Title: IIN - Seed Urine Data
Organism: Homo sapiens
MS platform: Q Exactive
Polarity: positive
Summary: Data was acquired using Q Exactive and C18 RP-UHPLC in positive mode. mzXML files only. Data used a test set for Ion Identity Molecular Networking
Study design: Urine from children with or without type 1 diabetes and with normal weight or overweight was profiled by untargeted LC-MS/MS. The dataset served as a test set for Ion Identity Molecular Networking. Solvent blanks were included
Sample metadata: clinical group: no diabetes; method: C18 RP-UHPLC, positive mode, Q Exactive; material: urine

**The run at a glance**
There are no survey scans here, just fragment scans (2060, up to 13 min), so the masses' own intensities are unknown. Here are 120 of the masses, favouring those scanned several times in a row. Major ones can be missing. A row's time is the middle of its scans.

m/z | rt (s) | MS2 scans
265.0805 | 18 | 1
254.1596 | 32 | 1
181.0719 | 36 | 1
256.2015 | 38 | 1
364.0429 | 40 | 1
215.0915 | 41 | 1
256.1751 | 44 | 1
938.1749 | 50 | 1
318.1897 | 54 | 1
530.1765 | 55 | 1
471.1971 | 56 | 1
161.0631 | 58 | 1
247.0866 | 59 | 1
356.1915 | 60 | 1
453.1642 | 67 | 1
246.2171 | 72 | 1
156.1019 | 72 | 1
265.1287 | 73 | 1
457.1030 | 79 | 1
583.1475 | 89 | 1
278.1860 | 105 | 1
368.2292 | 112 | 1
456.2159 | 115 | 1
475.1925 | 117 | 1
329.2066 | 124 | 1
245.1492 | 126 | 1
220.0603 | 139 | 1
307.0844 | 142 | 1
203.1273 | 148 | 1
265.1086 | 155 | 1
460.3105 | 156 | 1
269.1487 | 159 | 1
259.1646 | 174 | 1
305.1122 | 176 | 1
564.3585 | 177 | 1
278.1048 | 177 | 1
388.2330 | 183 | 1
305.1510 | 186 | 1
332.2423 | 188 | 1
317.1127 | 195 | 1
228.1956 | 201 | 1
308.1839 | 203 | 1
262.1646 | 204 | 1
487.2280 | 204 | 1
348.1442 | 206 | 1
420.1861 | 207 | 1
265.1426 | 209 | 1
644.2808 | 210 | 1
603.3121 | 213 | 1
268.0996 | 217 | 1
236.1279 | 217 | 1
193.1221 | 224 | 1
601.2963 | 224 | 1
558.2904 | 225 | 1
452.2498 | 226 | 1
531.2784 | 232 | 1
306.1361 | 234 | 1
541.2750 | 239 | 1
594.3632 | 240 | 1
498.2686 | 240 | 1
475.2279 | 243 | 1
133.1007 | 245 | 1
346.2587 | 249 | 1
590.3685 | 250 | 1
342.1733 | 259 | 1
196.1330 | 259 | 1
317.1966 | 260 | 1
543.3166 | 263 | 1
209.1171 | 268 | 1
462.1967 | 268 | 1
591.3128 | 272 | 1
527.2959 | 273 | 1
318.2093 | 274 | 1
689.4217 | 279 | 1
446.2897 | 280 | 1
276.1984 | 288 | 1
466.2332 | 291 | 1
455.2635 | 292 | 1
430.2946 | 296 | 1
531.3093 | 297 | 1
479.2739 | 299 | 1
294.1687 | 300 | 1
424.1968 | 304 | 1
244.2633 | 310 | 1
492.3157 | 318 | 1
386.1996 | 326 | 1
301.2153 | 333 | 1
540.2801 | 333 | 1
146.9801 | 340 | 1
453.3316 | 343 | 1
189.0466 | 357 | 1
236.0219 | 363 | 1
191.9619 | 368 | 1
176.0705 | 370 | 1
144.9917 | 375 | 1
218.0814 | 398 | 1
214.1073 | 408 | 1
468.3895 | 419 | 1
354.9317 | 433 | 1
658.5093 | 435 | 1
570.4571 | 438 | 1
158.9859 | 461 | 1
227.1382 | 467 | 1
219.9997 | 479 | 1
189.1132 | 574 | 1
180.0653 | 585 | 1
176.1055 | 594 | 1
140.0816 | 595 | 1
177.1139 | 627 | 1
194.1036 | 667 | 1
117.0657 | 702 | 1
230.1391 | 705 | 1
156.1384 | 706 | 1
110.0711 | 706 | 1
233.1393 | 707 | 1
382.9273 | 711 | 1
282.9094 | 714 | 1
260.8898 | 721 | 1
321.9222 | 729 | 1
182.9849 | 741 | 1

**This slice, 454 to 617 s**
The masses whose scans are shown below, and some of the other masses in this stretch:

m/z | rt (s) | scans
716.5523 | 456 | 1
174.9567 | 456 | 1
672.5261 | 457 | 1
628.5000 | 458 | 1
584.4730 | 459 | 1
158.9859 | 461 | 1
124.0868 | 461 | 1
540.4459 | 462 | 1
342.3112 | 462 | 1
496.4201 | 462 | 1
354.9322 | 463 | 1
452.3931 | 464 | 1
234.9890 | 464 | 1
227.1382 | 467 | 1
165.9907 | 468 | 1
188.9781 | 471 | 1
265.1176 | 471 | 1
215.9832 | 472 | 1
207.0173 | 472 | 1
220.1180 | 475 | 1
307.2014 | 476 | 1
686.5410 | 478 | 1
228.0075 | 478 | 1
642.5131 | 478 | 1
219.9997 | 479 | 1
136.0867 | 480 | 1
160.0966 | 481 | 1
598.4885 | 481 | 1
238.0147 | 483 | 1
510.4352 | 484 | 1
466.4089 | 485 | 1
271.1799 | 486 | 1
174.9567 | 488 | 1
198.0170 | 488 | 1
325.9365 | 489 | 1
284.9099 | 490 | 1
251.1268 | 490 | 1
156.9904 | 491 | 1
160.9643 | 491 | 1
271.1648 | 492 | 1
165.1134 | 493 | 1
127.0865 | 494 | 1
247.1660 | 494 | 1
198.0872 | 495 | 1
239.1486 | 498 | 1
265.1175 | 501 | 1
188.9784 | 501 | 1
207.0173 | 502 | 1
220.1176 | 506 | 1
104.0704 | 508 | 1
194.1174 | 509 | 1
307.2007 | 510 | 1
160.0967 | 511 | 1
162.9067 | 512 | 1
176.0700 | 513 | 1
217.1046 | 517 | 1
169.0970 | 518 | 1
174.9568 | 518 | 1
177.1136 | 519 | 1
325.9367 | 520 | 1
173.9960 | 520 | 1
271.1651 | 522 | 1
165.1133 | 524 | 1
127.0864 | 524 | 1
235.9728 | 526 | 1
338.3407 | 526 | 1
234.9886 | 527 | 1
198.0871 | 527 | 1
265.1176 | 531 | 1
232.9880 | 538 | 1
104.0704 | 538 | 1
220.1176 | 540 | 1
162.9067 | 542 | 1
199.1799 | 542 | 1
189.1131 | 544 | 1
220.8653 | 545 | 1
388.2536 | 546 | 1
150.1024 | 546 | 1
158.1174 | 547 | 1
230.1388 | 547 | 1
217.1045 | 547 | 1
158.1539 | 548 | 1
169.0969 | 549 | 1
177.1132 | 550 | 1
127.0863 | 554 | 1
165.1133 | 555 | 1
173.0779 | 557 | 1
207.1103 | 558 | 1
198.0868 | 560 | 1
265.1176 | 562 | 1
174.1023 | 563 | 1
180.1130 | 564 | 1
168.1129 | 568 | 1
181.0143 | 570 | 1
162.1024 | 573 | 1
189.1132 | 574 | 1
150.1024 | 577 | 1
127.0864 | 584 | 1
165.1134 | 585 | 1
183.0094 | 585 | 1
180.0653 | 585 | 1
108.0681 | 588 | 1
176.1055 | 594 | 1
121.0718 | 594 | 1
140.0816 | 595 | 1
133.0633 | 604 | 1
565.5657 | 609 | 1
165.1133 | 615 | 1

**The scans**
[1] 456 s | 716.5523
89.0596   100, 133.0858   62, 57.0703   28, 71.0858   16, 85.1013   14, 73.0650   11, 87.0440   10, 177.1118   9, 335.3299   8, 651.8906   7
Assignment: Tentatively CCCCCCCCCCCCCCOCCOCCOCCOCCOCCOCCOCCOCCOCCOCCOCCO or a related isomer (C36H74O12, [M+NH4]+). Class: Organooxygen compounds.
Peak formulas, by exact mass:
- 335.3299 = C23H43O+
- 177.1118 = C8H17O4+
- 133.0858 = C6H13O3+
- 89.0596 = C4H9O2+
- 87.0440 = C4H7O2+
- 85.1013 = C6H13+
- 73.0650 = C4H9O+
- 71.0858 = C5H11+
- 57.0703 = C4H9+

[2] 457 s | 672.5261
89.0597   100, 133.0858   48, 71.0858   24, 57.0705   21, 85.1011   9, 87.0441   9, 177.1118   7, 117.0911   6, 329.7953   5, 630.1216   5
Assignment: Tentatively CCCCCCCCCCCCCCOCCOCCOCCOCCOCCOCCOCCOCCOCCOCCO or a related isomer (C34H70O11, [M+NH4]+). Class: Organooxygen compounds.
Peak formulas, by exact mass:
- 177.1118 = C8H17O4+
- 133.0858 = C6H13O3+
- 117.0911 = C6H13O2+
- 89.0597 = C4H9O2+
- 87.0441 = C4H7O2+
- 85.1011 = C6H13+
- 71.0858 = C5H11+
- 57.0705 = C4H9+

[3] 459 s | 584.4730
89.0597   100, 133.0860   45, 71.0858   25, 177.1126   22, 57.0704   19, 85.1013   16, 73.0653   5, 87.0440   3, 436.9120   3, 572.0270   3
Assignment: Tentatively CCCCCCCCCCCCCCOCCOCCOCCOCCOCCOCCOCCOCCO or a related isomer (C30H62O9, [M+NH4]+). Class: Organooxygen compounds.
Peak formulas, by exact mass:
- 177.1126 = C8H17O4+
- 133.0860 = C6H13O3+
- 89.0597 = C4H9O2+
- 85.1013 = C6H13+
- 73.0653 = C4H9O+
- 71.0858 = C5H11+
- 57.0704 = C4H9+

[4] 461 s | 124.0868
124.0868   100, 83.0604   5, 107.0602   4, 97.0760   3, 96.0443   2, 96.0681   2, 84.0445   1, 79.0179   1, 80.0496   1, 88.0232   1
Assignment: Composition C6H10N3+; not identified further.
Peak formulas, by exact mass:
- 124.0868 = C6H10N3+ precursor
- 107.0602 = C6H7N2+ (loss of NH3)
- 97.0760 = C5H9N2+ (loss of HCN)
- 83.0604 = C4H7N2+ (loss of C2H3N)
- 80.0496 = C5H6N+ (loss of CH4N2)

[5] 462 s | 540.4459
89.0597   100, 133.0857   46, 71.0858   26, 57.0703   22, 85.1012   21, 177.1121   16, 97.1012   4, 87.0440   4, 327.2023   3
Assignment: Tentatively CCCCCCCCCCCCCCOCCOCCOCCOCCOCCOCCOCCO or a related isomer (C28H58O8, [M+NH4]+). Class: Organooxygen compounds.
Peak formulas, by exact mass:
- 97.1012 = C7H13+
- 85.1012 = C6H13+
- 71.0858 = C5H11+
- 57.0703 = C4H9+

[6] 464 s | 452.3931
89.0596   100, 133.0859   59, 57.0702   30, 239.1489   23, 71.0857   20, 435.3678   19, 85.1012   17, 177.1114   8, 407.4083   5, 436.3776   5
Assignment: Tentatively CCCCCCCCCCCCCCOCCOCCOCCOCCOCCO or a related isomer (C24H50O6, [M+NH4]+). Class: Organooxygen compounds.
Peak formulas, by exact mass:
- 435.3678 = C24H51O6+ (loss of NH3)
- 239.1489 = C10H23O6+
- 85.1012 = C6H13+
- 71.0857 = C5H11+
- 57.0702 = C4H9+

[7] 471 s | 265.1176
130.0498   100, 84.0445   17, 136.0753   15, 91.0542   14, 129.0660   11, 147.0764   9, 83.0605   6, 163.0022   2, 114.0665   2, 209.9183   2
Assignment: [M+H]+ of Phenylacetylglutamine (C13H16N2O4); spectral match. NC(=O)CCC(NC(=O)Cc1ccccc1)C(=O)O. Compound class: Organic acids and derivatives > Carboxylic acids and derivatives.
Peak formulas, by exact mass:
- 147.0764 = C5H11N2O3+ (piece *NC(CCC(N)=O)C(=O)O)
- 136.0753 = C8H10NO+ (piece *NC(=O)Cc1ccccc1)
- 130.0498 = C5H8NO3+ (piece *C(CCC(N)=O)C(=O)O)
- 129.0660 = C5H9N2O2+
- 91.0542 = C7H7+ benzyl/tropylium
- 84.0445 = C4H6NO+
- 83.0605 = C4H7N2+

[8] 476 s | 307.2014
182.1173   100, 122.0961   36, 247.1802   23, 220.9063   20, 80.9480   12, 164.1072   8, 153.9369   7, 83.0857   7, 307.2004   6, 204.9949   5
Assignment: C17H27N2O3+; most likely C17H26N2O3 as [M+H]+. No structure assigned.
Peak formulas, by exact mass:
- 307.2004 = C17H27N2O3+ precursor
- 247.1802 = C15H23N2O+ (loss of C2H4O2)
- 182.1173 = C10H16NO2+
- 164.1072 = C10H14NO+
- 122.0961 = C8H12N+
- 83.0857 = C6H11+

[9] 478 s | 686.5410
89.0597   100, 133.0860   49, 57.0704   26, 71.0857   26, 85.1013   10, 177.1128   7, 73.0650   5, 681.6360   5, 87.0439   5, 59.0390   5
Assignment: Tentatively CCCCCCCCCCCCCCCOCCOCCOCCOCCOCCOCCOCCOCCOCCOCCO or a related isomer (C35H72O11, [M+NH4]+). Class: Organooxygen compounds.
Candidates for C35H72O11 [M+NH4]+, with the chance of each:
- CCCCCCCCCCCCCCCOCCOCCOCCOCCOCCOCCOCCOCCOCCOCCO 40%
- other 60%
Peak formulas, by exact mass:
- 177.1128 = C8H17O4+
- 133.0860 = C6H13O3+
- 89.0597 = C4H9O2+
- 87.0439 = C4H7O2+
- 85.1013 = C6H13+
- 73.0650 = C4H9O+
- 71.0857 = C5H11+
- 57.0704 = C4H9+

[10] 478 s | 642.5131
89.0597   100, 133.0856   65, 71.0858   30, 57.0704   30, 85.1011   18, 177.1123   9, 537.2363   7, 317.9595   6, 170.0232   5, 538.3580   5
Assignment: Tentatively CCCCCCCCCCCCCCCOCCOCCOCCOCCOCCOCCOCCOCCOCCO or a related isomer (C33H68O10, [M+NH4]+). Class: Organooxygen compounds.
Peak formulas, by exact mass:
- 177.1123 = C8H17O4+
- 133.0856 = C6H13O3+
- 89.0597 = C4H9O2+
- 85.1011 = C6H13+
- 71.0858 = C5H11+
- 57.0704 = C4H9+

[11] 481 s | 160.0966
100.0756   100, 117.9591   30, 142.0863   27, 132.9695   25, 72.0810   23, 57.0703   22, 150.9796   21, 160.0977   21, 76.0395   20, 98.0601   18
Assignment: C7H14NO3+; most likely C7H13NO3 as [M+H]+. No structure assigned.
Candidates for C7H13NO3 [M+H]+, with the chance of each:
- Gly-C5:0, CCCCC(=O)NCC(=O)O 17%
- Isovalerylglycine, CC(C)CC(=O)NCC(=O)O 5%
- 2-methylbutyrylglycine, CCC(C)C(=O)NCC(=O)O 3%
- other 75%
Peak formulas, by exact mass:
- 160.0977 = C7H14NO3+ precursor
- 142.0863 = C7H12NO2+ (loss of H2O)
- 100.0756 = C5H10NO+ (loss of C2H4O2)
- 98.0601 = C5H8NO+ (loss of C2H6O2)
- 76.0395 = C2H6NO2+ (loss of C5H8O)
- 72.0810 = C4H10N+ (loss of C3H4O3)
- 57.0703 = C4H9+

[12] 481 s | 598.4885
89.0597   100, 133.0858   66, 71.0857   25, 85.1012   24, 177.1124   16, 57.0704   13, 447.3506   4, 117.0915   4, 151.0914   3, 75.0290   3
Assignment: Tentatively CCCCCCCCCCCCCCCOCCOCCOCCOCCOCCOCCOCCOCCO or a related isomer (C31H64O9, [M+NH4]+). Class: Organooxygen compounds.
Peak formulas, by exact mass:
- 117.0915 = C6H13O2+
- 85.1012 = C6H13+
- 71.0857 = C5H11+
- 57.0704 = C4H9+

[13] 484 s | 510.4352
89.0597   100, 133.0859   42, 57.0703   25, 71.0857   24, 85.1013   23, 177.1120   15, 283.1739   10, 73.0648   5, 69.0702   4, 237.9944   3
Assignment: Tentatively CCCCCCCCCCCCCCCOCCOCCOCCOCCOCCOCCO or a related isomer (C27H56O7, [M+NH4]+). Class: Organooxygen compounds.
Peak formulas, by exact mass:
- 283.1739 = C12H27O7+
- 85.1013 = C6H13+
- 73.0648 = C4H9O+
- 71.0857 = C5H11+
- 69.0702 = C5H9+
- 57.0703 = C4H9+

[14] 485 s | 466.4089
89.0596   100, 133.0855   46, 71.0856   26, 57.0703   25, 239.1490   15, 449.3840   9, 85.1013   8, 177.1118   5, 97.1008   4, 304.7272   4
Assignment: Tentatively CCCCCCCCCCCCCCCOCCOCCOCCOCCOCCO or a related isomer (C25H52O6, [M+NH4]+). Class: Organooxygen compounds.
Peak formulas, by exact mass:
- 449.3840 = C25H53O6+ (loss of NH3)
- 239.1490 = C10H23O6+
- 97.1008 = C7H13+
- 85.1013 = C6H13+
- 71.0856 = C5H11+
- 57.0703 = C4H9+

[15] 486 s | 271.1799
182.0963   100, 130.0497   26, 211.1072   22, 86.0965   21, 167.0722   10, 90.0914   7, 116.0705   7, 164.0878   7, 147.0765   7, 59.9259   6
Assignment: [M+H]+ of C17H22N2O: Doxylamine, CN(C)CCOC(C)(c1ccccc1)c1ccccn1, or an isomer much like it. Class: Benzene and substituted derivatives.
Candidates for C17H22N2O [M+H]+, with the chance of each:
- Doxylamine, CN(C)CCOC(C)(c1ccccc1)c1ccccn1 43%
- other 57%
Peak formulas, by exact mass:
- 182.0963 = C13H12N+ (loss of C4H11NO)
- 90.0914 = C4H12NO+
- 86.0965 = C5H12N+

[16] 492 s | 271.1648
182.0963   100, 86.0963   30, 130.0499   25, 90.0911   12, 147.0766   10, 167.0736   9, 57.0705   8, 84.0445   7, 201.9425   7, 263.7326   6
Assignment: Candidate ion formulas, none certain: C13H23N2O4+, score 0.88. If right, neutral C13H22N2O4, [M+H]+. Under C13H23N2O4+: assigned ions: 182.0963 C13H12N+, 147.0766 C5H11N2O3+, 130.0499 C5H8NO3+, 90.0911 C4H12NO+, 86.0963 C5H12N+, 84.0445 C4H6NO+, 57.0705 C4H9+.

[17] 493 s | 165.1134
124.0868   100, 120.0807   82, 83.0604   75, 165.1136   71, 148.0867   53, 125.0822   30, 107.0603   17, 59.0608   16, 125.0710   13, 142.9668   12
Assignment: Composition C8H13N4+; not identified further.
Peak formulas, by exact mass:
- 165.1136 = C8H13N4+ precursor
- 148.0867 = C8H10N3+ (loss of NH3)
- 125.0822 = C5H9N4+ (loss of C3H4)
- 124.0868 = C6H10N3+ (loss of C2H3N)
- 107.0603 = C6H7N2+ (loss of C2H6N2)
- 83.0604 = C4H7N2+ (loss of C4H6N2)
- 59.0608 = C2H7N2+

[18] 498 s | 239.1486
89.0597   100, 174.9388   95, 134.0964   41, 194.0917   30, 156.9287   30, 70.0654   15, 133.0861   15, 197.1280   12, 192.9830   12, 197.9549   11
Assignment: Precursor loses C2H7N to 194.0917. Fragments with one fitting formula: 134.0964 C9H12N+, 133.0861 C6H13O3+, 89.0597 C4H9O2+, 70.0654 C4H8N+.

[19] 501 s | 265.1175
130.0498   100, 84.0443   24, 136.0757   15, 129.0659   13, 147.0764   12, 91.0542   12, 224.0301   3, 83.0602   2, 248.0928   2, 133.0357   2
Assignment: Putatively Phenylacetylglutamine (C13H16N2O4, [M+H]+): NC(=O)CCC(NC(=O)Cc1ccccc1)C(=O)O. (Organic acids and derivatives > Carboxylic acids and derivatives).
Peak formulas, by exact mass:
- 147.0764 = C5H11N2O3+ (piece *NC(CCC(N)=O)C(=O)O)
- 136.0757 = C8H10NO+ (piece *NC(=O)Cc1ccccc1)
- 130.0498 = C5H8NO3+ (piece *C(CCC(N)=O)C(=O)O)
- 129.0659 = C5H9N2O2+
- 91.0542 = C7H7+ benzyl/tropylium
- 84.0443 = C4H6NO+
- 83.0602 = C4H7N2+

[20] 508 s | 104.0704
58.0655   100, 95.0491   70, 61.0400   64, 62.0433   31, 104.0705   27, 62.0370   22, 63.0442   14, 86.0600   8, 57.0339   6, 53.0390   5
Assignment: C4H10NO2+; most likely C4H9NO2 as [M+H]+. No structure assigned. Much of the strong signal is not assigned to this ion.

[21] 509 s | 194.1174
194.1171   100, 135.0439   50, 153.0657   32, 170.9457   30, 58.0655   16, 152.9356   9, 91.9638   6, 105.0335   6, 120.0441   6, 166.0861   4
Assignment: Composition C11H16NO2+; not identified further.
Peak formulas, by exact mass:
- 194.1171 = C11H16NO2+ precursor
- 166.0861 = C9H12NO2+ (loss of C2H4)
- 135.0439 = C8H7O2+ (loss of C3H9N)
- 120.0441 = C7H6NO+ (loss of C4H10O)
- 105.0335 = C7H5O+ (loss of C4H11NO)
- 58.0655 = C3H8N+

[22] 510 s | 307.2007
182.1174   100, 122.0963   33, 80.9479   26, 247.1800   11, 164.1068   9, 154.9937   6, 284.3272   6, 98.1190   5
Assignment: Best ion formula, uncertain: C17H27N2O3+.
Peak formulas, by exact mass:
- 247.1800 = C15H23N2O+ (loss of C2H4O2)
- 182.1174 = C10H16NO2+
- 164.1068 = C10H14NO+
- 122.0963 = C8H12N+

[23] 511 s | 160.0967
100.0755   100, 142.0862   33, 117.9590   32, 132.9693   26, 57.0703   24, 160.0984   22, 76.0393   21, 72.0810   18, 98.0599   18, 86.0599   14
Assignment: C7H14NO3+; most likely C7H13NO3 as [M+H]+. No structure assigned.
Candidates for C7H13NO3 [M+H]+, with the chance of each:
- Gly-C5:0, CCCCC(=O)NCC(=O)O 17%
- Isovalerylglycine, CC(C)CC(=O)NCC(=O)O 5%
- 2-methylbutyrylglycine, CCC(C)C(=O)NCC(=O)O 3%
- other 75%
Peak formulas, by exact mass:
- 160.0984 = C7H14NO3+ precursor
- 142.0862 = C7H12NO2+ (loss of H2O)
- 100.0755 = C5H10NO+ (loss of C2H4O2)
- 98.0599 = C5H8NO+ (loss of C2H6O2)
- 86.0599 = C4H8NO+ (loss of C3H6O2)
- 76.0393 = C2H6NO2+ (loss of C5H8O)
- 72.0810 = C4H10N+ (loss of C3H4O3)
- 57.0703 = C4H9+

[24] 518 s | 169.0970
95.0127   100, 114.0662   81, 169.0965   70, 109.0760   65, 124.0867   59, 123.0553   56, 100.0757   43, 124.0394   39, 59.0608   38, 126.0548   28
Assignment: C8H13N2O2+; most likely C8H12N2O2 as [M+H]+. No structure assigned.
Candidates for C8H12N2O2 [M+H]+, with the chance of each:
- N-(3-aminopropyl)furan-2-carboxamide, NCCCNC(=O)c1ccco1 49%
- other 51%
Peak formulas, by exact mass:
- 169.0965 = C8H13N2O2+ precursor
- 126.0548 = C6H8NO2+ (loss of C2H5N)
- 124.0394 = C6H6NO2+ (loss of C2H7N)
- 123.0553 = C6H7N2O+ (loss of C2H6O)
- 109.0760 = C6H9N2+ (loss of C2H4O2)
- 100.0757 = C5H10NO+ (loss of C3H3NO)
- 95.0127 = C5H3O2+ (loss of C3H10N2)
- 59.0608 = C2H7N2+

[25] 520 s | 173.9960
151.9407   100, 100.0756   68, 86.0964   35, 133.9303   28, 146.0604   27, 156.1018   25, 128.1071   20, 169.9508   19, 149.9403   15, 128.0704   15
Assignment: No confident match or formula.

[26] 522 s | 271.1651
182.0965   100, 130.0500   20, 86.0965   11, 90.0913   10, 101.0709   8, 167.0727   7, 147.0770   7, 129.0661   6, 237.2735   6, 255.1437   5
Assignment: Best formula C13H22N2O4 as [M+H]+; not identified further.
Peak formulas, by exact mass:
- 182.0965 = C13H12N+
- 147.0770 = C5H11N2O3+
- 130.0500 = C5H8NO3+
- 129.0661 = C5H9N2O2+
- 101.0709 = C4H9N2O+
- 90.0913 = C4H12NO+
- 86.0965 = C5H12N+

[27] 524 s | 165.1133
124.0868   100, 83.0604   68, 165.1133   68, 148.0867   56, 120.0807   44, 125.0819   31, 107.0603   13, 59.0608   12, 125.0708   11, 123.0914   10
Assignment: Composition C8H13N4+; not identified further.
Peak formulas, by exact mass:
- 165.1133 = C8H13N4+ precursor
- 148.0867 = C8H10N3+ (loss of NH3)
- 125.0819 = C5H9N4+ (loss of C3H4)
- 124.0868 = C6H10N3+ (loss of C2H3N)
- 123.0914 = C7H11N2+ (loss of CH2N2)
- 107.0603 = C6H7N2+ (loss of C2H6N2)
- 83.0604 = C4H7N2+ (loss of C4H6N2)
- 59.0608 = C2H7N2+

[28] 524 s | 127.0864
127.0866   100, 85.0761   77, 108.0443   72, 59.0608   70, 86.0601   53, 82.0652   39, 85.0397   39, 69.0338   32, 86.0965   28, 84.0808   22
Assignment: Composition C6H11N2O+; not identified further.
Peak formulas, by exact mass:
- 127.0866 = C6H11N2O+ precursor
- 86.0601 = C4H8NO+ (loss of C2H3N)
- 85.0761 = C4H9N2+ (loss of C2H2O)
- 85.0397 = C3H5N2O+ (loss of C3H6)
- 84.0808 = C5H10N+ (loss of HNCO)
- 82.0652 = C5H8N+ (loss of CH3NO)
- 69.0338 = C4H5O+ (loss of C2H6N2)
- 59.0608 = C2H7N2+ (loss of C4H4O)

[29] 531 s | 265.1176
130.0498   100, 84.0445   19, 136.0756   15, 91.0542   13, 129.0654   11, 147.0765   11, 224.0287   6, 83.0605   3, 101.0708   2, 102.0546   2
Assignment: Level 2: Phenylacetylglutamine | C13H16N2O4 | [M+H]+ | NC(=O)CCC(NC(=O)Cc1ccccc1)C(=O)O. Compound class: Organic acids and derivatives / Carboxylic acids and derivatives.
Peak formulas, by exact mass:
- 147.0765 = C5H11N2O3+ (piece *NC(CCC(N)=O)C(=O)O)
- 136.0756 = C8H10NO+ (piece *NC(=O)Cc1ccccc1)
- 130.0498 = C5H8NO3+ (piece *C(CCC(N)=O)C(=O)O)
- 129.0654 = C5H9N2O2+
- 102.0546 = C4H8NO2+
- 101.0708 = C4H9N2O+
- 91.0542 = C7H7+ benzyl/tropylium
- 84.0445 = C4H6NO+
- 83.0605 = C4H7N2+

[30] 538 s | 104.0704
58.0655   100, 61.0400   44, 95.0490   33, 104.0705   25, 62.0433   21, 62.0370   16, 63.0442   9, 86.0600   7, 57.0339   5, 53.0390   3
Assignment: C4H10NO2+; most likely C4H9NO2 as [M+H]+. No structure assigned. Class: Carboxylic acids and derivatives.
Candidates for C4H9NO2 [M+H]+, with the chance of each:
- 2-aminobutyric acid, CCC(N)C(=O)O 43%
- Dimethylglycine, CN(C)CC(=O)O 8%
- other 49%
Peak formulas, by exact mass:
- 104.0705 = C4H10NO2+ precursor
- 86.0600 = C4H8NO+ (loss of H2O)
- 58.0655 = C3H8N+ (loss of CH2O2)
- 57.0339 = C3H5O+ (loss of CH5NO)

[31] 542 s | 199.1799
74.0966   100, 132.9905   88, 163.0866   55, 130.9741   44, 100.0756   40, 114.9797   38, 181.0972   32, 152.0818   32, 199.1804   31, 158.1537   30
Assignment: Best ion formula, uncertain: C11H23N2O+. Much of the strong signal is not assigned to this ion.

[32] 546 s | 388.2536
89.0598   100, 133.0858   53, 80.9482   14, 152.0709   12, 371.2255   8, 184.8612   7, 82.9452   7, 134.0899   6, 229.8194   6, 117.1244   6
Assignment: [M+NH4]+ of C16H34O9; probably Octaethylene glycol, OCCOCCOCCOCCOCCOCCOCCOCCO or a near isomer. Class: Organooxygen compounds.
Candidates for C16H34O9 [M+NH4]+, with the chance of each:
- Octaethylene glycol, OCCOCCOCCOCCOCCOCCOCCOCCO 43%
- other 57%
Peak formulas, by exact mass:
- 152.0709 = C8H10NO2+
- 133.0858 = C6H13O3+
- 89.0598 = C4H9O2+

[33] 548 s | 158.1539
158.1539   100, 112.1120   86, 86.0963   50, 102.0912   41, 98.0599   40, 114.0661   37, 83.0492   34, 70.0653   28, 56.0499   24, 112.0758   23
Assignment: C9H20NO+; most likely C9H19NO as [M+H]+. No structure assigned.
Peak formulas, by exact mass:
- 158.1539 = C9H20NO+ precursor
- 112.1120 = C7H14N+ (loss of C2H6O)
- 102.0912 = C5H12NO+ (loss of C4H8)
- 86.0963 = C5H12N+ (loss of C4H8O)
- 83.0492 = C5H7O+
- 70.0653 = C4H8N+ (loss of C5H12O)
- 56.0499 = C3H6N+

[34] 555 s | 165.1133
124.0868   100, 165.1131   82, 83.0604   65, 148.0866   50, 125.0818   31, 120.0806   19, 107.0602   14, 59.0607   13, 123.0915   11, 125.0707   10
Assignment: Composition C8H13N4+; not identified further.
Peak formulas, by exact mass:
- 165.1131 = C8H13N4+ precursor
- 148.0866 = C8H10N3+ (loss of NH3)
- 125.0818 = C5H9N4+ (loss of C3H4)
- 124.0868 = C6H10N3+ (loss of C2H3N)
- 123.0915 = C7H11N2+ (loss of CH2N2)
- 107.0602 = C6H7N2+ (loss of C2H6N2)
- 83.0604 = C4H7N2+ (loss of C4H6N2)
- 59.0607 = C2H7N2+

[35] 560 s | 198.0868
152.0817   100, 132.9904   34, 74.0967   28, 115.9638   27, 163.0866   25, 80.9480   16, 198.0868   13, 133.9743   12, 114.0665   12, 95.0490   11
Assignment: Likely N-Acetylhistidine, CC(=O)NC(Cc1cnc[nH]1)C(=O)O (C8H11N3O3, [M+H]+).

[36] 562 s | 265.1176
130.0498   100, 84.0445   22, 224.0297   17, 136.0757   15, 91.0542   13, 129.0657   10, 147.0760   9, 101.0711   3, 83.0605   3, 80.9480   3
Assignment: Level 2: Phenylacetylglutamine | C13H16N2O4 | [M+H]+ | NC(=O)CCC(NC(=O)Cc1ccccc1)C(=O)O. Compound class: Organic acids and derivatives / Carboxylic acids and derivatives.
Peak formulas, by exact mass:
- 147.0760 = C5H11N2O3+ (piece *NC(CCC(N)=O)C(=O)O)
- 136.0757 = C8H10NO+ (piece *NC(=O)Cc1ccccc1)
- 130.0498 = C5H8NO3+ (piece *C(CCC(N)=O)C(=O)O)
- 129.0657 = C5H9N2O2+
- 101.0711 = C4H9N2O+
- 91.0542 = C7H7+ benzyl/tropylium
- 84.0445 = C4H6NO+
- 83.0605 = C4H7N2+

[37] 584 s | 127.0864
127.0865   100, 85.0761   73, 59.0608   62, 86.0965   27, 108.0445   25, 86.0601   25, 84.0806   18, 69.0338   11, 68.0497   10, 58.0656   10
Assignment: Composition C6H11N2O+; not identified further.
Peak formulas, by exact mass:
- 127.0865 = C6H11N2O+ precursor
- 86.0601 = C4H8NO+ (loss of C2H3N)
- 85.0761 = C4H9N2+ (loss of C2H2O)
- 84.0806 = C5H10N+ (loss of HNCO)
- 69.0338 = C4H5O+ (loss of C2H6N2)
- 68.0497 = C4H6N+ (loss of C2H5NO)
- 59.0608 = C2H7N2+ (loss of C4H4O)
- 58.0656 = C3H8N+ (loss of C3H3NO)

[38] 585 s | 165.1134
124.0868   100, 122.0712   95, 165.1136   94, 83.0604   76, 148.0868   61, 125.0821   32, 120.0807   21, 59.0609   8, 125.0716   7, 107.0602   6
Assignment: Composition C8H13N4+; not identified further.
Peak formulas, by exact mass:
- 165.1136 = C8H13N4+ precursor
- 148.0868 = C8H10N3+ (loss of NH3)
- 125.0821 = C5H9N4+ (loss of C3H4)
- 124.0868 = C6H10N3+ (loss of C2H3N)
- 122.0712 = C6H8N3+ (loss of C2H5N)
- 107.0602 = C6H7N2+ (loss of C2H6N2)
- 83.0604 = C4H7N2+ (loss of C4H6N2)
- 59.0609 = C2H7N2+

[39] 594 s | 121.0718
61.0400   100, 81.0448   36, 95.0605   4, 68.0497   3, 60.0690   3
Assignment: Best ion formula, uncertain: C2H9N4O2+.

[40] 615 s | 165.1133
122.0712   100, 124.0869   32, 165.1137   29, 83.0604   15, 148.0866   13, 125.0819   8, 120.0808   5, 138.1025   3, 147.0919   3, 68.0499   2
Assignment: Composition C8H13N4+; not identified further.
Peak formulas, by exact mass:
- 165.1137 = C8H13N4+ precursor
- 148.0866 = C8H10N3+ (loss of NH3)
- 125.0819 = C5H9N4+ (loss of C3H4)
- 124.0869 = C6H10N3+ (loss of C2H3N)
- 122.0712 = C6H8N3+ (loss of C2H5N)
- 83.0604 = C4H7N2+ (loss of C4H6N2)

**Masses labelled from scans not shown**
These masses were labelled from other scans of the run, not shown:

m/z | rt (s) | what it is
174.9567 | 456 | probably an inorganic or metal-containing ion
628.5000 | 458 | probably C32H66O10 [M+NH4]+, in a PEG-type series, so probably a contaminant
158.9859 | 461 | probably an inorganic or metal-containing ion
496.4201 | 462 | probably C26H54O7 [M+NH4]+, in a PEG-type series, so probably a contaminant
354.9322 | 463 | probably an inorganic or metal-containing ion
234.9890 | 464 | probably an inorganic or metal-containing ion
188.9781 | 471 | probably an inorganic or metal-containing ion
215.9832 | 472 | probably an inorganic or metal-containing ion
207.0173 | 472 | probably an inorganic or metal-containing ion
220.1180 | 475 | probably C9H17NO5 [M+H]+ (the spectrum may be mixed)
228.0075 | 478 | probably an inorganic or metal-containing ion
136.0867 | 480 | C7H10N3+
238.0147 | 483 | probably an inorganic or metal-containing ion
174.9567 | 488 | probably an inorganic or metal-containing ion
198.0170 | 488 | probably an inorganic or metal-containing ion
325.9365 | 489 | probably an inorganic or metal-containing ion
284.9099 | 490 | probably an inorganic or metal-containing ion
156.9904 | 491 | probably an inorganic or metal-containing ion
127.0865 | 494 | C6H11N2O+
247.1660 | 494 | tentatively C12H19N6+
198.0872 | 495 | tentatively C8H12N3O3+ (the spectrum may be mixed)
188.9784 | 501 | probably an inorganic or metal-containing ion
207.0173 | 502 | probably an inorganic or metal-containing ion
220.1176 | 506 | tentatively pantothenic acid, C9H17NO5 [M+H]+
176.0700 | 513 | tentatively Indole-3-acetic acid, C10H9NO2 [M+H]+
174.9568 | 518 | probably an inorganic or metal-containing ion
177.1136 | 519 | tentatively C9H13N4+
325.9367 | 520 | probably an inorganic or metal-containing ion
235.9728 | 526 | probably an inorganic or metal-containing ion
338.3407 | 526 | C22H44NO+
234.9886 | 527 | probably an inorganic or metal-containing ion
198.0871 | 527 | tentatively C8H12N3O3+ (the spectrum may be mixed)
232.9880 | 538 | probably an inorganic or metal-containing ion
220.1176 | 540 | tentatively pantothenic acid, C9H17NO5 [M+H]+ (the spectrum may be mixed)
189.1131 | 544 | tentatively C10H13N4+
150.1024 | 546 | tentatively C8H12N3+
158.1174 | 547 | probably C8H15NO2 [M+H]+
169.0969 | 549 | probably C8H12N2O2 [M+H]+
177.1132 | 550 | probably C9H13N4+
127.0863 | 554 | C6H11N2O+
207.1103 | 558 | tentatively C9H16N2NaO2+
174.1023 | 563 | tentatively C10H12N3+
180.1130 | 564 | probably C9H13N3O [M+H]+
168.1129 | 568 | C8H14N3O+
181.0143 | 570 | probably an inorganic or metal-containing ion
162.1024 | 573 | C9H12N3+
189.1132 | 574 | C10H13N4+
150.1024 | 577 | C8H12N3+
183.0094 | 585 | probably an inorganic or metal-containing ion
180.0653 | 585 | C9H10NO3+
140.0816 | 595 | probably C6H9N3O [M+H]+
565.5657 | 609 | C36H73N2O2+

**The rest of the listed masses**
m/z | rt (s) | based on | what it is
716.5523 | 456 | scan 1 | tentatively CCCCCCCCCCCCCCOCCOCCOCCOCCOCCOCCOCCOCCOCCOCCOCCO or an isomer, C36H74O12 [M+NH4]+, usually a lab contaminant
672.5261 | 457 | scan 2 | tentatively CCCCCCCCCCCCCCOCCOCCOCCOCCOCCOCCOCCOCCOCCOCCO or an isomer, C34H70O11 [M+NH4]+, usually a lab contaminant
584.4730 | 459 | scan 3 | tentatively CCCCCCCCCCCCCCOCCOCCOCCOCCOCCOCCOCCOCCO or an isomer, C30H62O9 [M+NH4]+, usually a lab contaminant
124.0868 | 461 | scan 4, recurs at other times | C6H10N3+ (perhaps background, or a peak's tail)
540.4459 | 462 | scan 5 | tentatively CCCCCCCCCCCCCCOCCOCCOCCOCCOCCOCCOCCO or an isomer, C28H58O8 [M+NH4]+, usually a lab contaminant
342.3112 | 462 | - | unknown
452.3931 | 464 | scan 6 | tentatively CCCCCCCCCCCCCCOCCOCCOCCOCCOCCO or an isomer, C24H50O6 [M+NH4]+, usually a lab contaminant
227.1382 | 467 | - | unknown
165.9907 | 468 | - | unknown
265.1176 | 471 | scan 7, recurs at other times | putatively Phenylacetylglutamine, C13H16N2O4 [M+H]+ (perhaps background, or a peak's tail)
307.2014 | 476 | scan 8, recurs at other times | probably C17H26N2O3 [M+H]+ (perhaps background, or a peak's tail)
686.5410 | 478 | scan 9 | tentatively CCCCCCCCCCCCCCCOCCOCCOCCOCCOCCOCCOCCOCCOCCOCCO or an isomer, C35H72O11 [M+NH4]+, usually a lab contaminant
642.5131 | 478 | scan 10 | tentatively CCCCCCCCCCCCCCCOCCOCCOCCOCCOCCOCCOCCOCCOCCO or an isomer, C33H68O10 [M+NH4]+, usually a lab contaminant
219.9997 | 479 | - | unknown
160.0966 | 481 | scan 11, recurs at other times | probably C7H13NO3 [M+H]+ (perhaps background, or a peak's tail)
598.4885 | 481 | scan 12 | tentatively CCCCCCCCCCCCCCCOCCOCCOCCOCCOCCOCCOCCOCCO or an isomer, C31H64O9 [M+NH4]+, usually a lab contaminant
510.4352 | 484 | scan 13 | tentatively CCCCCCCCCCCCCCCOCCOCCOCCOCCOCCOCCO or an isomer, C27H56O7 [M+NH4]+, usually a lab contaminant
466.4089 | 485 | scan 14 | tentatively CCCCCCCCCCCCCCCOCCOCCOCCOCCOCCO or an isomer, C25H52O6 [M+NH4]+, usually a lab contaminant
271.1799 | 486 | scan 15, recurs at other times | Doxylamine or an isomer, C17H22N2O [M+H]+ (perhaps background, or a peak's tail)
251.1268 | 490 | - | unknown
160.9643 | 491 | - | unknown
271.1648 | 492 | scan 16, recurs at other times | unknown (perhaps background, or a peak's tail)
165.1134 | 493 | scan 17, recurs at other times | C8H13N4+ (perhaps background, or a peak's tail)
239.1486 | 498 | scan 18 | unknown
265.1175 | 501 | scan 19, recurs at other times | putatively Phenylacetylglutamine, C13H16N2O4 [M+H]+ (perhaps background, or a peak's tail)
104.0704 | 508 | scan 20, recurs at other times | probably C4H9NO2 [M+H]+ (the spectrum may be mixed) (perhaps background, or a peak's tail)
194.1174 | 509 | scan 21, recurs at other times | C11H16NO2+ (perhaps background, or a peak's tail)
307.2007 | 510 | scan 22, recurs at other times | tentatively C17H27N2O3+ (perhaps background, or a peak's tail)
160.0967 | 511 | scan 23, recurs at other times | probably C7H13NO3 [M+H]+ (perhaps background, or a peak's tail)
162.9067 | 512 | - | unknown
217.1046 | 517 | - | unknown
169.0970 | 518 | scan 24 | probably C8H12N2O2 [M+H]+
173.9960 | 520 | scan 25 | unknown
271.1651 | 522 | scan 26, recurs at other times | probably C13H22N2O4 [M+H]+ (perhaps background, or a peak's tail)
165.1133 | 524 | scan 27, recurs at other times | C8H13N4+ (perhaps background, or a peak's tail)
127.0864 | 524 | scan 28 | C6H11N2O+
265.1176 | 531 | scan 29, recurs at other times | putatively Phenylacetylglutamine, C13H16N2O4 [M+H]+ (perhaps background, or a peak's tail)
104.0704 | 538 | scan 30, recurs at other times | probably C4H9NO2 [M+H]+ (perhaps background, or a peak's tail)
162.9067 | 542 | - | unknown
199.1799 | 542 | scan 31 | tentatively C11H23N2O+ (the spectrum may be mixed)
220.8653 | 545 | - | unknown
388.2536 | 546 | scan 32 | likely Octaethylene glycol or an isomer, C16H34O9 [M+NH4]+, usually a lab contaminant
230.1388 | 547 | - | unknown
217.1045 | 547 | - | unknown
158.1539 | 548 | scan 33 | probably C9H19NO [M+H]+
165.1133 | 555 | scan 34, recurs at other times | C8H13N4+ (perhaps background, or a peak's tail)
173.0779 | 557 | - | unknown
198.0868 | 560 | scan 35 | likely N-Acetylhistidine, C8H11N3O3 [M+H]+
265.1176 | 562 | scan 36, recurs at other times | putatively Phenylacetylglutamine, C13H16N2O4 [M+H]+ (perhaps background, or a peak's tail)
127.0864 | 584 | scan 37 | C6H11N2O+
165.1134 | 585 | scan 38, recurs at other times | C8H13N4+ (perhaps background, or a peak's tail)
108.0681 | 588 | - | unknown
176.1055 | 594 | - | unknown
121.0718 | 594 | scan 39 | tentatively C2H9N4O2+
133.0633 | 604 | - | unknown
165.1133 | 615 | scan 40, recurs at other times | C8H13N4+ (perhaps background, or a peak's tail)